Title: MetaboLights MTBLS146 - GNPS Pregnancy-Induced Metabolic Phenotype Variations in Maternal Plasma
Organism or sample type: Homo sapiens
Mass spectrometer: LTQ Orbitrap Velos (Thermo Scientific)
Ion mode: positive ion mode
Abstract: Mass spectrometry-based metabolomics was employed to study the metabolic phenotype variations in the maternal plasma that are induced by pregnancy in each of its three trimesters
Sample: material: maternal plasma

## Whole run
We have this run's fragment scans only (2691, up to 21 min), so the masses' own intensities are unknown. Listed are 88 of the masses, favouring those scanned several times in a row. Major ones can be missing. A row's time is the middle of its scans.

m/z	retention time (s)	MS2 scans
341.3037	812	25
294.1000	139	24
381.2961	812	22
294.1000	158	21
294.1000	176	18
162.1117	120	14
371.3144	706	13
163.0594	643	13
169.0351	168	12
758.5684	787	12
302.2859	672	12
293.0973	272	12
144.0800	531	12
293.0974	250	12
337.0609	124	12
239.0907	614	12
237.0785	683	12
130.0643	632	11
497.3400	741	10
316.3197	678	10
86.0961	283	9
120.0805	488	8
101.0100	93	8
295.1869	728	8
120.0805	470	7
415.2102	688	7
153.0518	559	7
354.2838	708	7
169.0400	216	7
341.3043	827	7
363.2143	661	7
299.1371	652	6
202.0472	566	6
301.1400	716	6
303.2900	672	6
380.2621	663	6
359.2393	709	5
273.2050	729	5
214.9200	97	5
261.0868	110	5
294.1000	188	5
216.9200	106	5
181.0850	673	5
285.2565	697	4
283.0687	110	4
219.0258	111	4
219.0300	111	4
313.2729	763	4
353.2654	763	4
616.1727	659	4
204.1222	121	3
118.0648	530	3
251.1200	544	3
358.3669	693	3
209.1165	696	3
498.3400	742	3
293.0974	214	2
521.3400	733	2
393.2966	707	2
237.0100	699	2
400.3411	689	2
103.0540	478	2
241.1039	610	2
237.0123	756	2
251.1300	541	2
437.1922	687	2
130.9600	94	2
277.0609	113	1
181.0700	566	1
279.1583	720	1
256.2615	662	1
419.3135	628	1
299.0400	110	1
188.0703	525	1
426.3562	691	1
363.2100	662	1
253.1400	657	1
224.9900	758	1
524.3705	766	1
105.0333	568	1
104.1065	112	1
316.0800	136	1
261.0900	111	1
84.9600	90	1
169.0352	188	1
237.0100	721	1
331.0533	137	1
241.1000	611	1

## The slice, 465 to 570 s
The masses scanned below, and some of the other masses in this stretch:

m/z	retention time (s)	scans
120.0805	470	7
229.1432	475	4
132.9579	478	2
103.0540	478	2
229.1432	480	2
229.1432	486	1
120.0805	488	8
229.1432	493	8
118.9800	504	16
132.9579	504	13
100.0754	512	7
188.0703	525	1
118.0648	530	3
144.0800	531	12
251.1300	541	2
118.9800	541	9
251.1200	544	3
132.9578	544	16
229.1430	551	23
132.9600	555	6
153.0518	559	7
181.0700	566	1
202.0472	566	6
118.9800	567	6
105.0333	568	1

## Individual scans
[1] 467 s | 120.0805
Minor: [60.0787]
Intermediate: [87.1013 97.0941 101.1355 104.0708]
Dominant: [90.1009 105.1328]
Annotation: Ion formula probably C8H10N+. A better scan would help confirm this. Some main peaks are unassigned, so the spectrum may be mixed.

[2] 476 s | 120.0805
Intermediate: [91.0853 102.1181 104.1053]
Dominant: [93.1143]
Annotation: Ion formula probably C8H10N+. A better scan would help confirm this. Some main peaks are unassigned, so the spectrum may be mixed.

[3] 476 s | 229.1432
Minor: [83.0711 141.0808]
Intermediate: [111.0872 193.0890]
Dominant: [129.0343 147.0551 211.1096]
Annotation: Ion formula probably C12H21O4+. A better scan would help confirm this. Some main peaks are unassigned, so the spectrum may be mixed.

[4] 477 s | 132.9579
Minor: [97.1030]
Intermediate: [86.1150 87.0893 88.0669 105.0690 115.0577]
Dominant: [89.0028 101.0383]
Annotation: Likely inorganic or metal-containing ion. A better scan would help confirm this. Estimated probability 0.76.

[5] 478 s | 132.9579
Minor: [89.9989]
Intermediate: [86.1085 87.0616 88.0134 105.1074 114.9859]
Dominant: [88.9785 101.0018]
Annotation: Likely inorganic or metal-containing ion. A better scan would help confirm this. Estimated probability 0.69.

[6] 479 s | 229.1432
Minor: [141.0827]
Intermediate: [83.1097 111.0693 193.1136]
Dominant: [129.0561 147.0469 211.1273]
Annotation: Ion formula probably C12H21O4+. A better scan would help confirm this. Some main peaks are unassigned, so the spectrum may be mixed.

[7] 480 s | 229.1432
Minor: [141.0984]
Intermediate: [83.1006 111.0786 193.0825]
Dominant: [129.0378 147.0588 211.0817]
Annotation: Ion formula probably C12H21O4+. A better scan would help confirm this. Some main peaks are unassigned, so the spectrum may be mixed.

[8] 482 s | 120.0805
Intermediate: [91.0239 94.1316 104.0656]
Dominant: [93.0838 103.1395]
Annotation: Ion formula probably C8H10N+. A better scan would help confirm this. Some main peaks are unassigned, so the spectrum may be mixed.

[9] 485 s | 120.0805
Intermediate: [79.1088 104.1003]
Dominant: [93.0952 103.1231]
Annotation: Ion formula probably C8H10N+. A better scan would help confirm this. Some main peaks are unassigned, so the spectrum may be mixed.

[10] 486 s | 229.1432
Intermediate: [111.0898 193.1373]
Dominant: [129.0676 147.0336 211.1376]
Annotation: Ion formula C12H21O4+; adduct and structure open. A better scan would help confirm this. Some main peaks are unassigned, so the spectrum may be mixed.

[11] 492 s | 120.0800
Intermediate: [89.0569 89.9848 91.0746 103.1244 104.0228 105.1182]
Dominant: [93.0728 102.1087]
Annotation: Ion formula probably C8H10N+. A better scan would help confirm this. Some main peaks are unassigned, so the spectrum may be mixed.

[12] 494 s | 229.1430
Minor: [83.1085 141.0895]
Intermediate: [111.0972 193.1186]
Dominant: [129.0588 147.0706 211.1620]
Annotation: Ion formula C12H21O4+; adduct and structure open. A better scan would help confirm this. Some main peaks are unassigned, so the spectrum may be mixed.

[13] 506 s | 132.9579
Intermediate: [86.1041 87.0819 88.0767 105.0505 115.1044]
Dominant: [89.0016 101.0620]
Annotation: Likely inorganic or metal-containing ion. A better scan would help confirm this. Estimated probability 0.58.

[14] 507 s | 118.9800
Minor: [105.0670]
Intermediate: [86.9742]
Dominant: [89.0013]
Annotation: Likely inorganic or metal-containing ion. A better scan would help confirm this. Estimated probability 0.78.

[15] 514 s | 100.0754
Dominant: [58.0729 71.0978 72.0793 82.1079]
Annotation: Ion formula probably C5H10NO+. Some main peaks are unassigned, so the spectrum may be mixed.

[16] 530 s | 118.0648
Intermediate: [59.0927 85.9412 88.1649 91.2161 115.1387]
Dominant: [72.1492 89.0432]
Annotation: Ion formula probably C8H8N+. A better scan would help confirm this. Some main peaks are unassigned, so the spectrum may be mixed.

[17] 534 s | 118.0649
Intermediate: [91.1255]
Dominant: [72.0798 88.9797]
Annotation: Ion formula probably C8H8N+. A better scan would help confirm this. Some main peaks are unassigned, so the spectrum may be mixed.

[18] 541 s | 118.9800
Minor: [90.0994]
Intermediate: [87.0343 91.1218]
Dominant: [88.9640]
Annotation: Likely inorganic or metal-containing ion. A better scan would help confirm this. Estimated probability 0.78.

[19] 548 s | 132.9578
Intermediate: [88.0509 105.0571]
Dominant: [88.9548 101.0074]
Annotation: Likely inorganic or metal-containing ion. A better scan would help confirm this. Estimated probability 0.64.

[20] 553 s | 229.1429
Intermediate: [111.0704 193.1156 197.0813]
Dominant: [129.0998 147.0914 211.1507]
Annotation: Ion formula probably C12H21O4+. A better scan would help confirm this. Some main peaks are unassigned, so the spectrum may be mixed.

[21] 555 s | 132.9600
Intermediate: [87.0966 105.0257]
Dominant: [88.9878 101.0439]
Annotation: Likely inorganic or metal-containing ion. A better scan would help confirm this. Estimated probability 0.78.

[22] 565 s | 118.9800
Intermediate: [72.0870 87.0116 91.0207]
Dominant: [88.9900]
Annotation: Likely inorganic or metal-containing ion. A better scan would help confirm this. Estimated probability 0.78.

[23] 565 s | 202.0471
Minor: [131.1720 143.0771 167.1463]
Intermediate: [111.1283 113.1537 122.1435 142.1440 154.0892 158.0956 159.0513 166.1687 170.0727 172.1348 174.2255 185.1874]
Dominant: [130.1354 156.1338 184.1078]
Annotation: Ion formula probably C9H9NNaO3+. This ion alone may not settle the call. Some main peaks are unassigned, so the spectrum may be mixed.

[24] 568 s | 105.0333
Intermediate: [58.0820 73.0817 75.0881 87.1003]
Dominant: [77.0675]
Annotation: Ion formula probably C7H5O+. A better scan would help confirm this. Some main peaks are unassigned, so the spectrum may be mixed.

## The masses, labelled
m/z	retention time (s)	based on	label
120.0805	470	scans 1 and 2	tentatively C8H10N+ (the spectrum may be mixed)
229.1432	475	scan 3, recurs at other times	tentatively C12H21O4+ (the spectrum may be mixed) (perhaps background, or a peak's tail)
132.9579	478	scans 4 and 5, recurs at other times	probably an inorganic or metal-containing ion (perhaps background, or a peak's tail)
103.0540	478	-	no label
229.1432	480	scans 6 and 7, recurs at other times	tentatively C12H21O4+ (the spectrum may be mixed) (perhaps background, or a peak's tail)
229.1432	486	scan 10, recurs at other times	probably C12H21O4+ (the spectrum may be mixed) (perhaps background, or a peak's tail)
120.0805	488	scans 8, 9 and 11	tentatively C8H10N+ (the spectrum may be mixed)
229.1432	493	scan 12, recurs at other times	probably C12H21O4+ (the spectrum may be mixed) (perhaps background, or a peak's tail)
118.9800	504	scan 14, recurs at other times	probably an inorganic or metal-containing ion (perhaps background, or a peak's tail)
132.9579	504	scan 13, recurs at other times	probably an inorganic or metal-containing ion (perhaps background, or a peak's tail)
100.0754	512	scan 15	tentatively C5H10NO+ (the spectrum may be mixed)
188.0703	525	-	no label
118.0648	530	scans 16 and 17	tentatively C8H8N+ (the spectrum may be mixed)
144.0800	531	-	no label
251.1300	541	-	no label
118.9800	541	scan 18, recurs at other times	probably an inorganic or metal-containing ion (perhaps background, or a peak's tail)
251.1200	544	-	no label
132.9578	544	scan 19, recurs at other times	probably an inorganic or metal-containing ion (perhaps background, or a peak's tail)
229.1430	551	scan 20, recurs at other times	tentatively C12H21O4+ (the spectrum may be mixed) (perhaps background, or a peak's tail)
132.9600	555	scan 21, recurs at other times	probably an inorganic or metal-containing ion (perhaps background, or a peak's tail)
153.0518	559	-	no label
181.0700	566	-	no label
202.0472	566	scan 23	tentatively C9H9NNaO3+ (the spectrum may be mixed)
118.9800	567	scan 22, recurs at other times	probably an inorganic or metal-containing ion (perhaps background, or a peak's tail)
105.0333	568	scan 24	tentatively C7H5O+ (the spectrum may be mixed)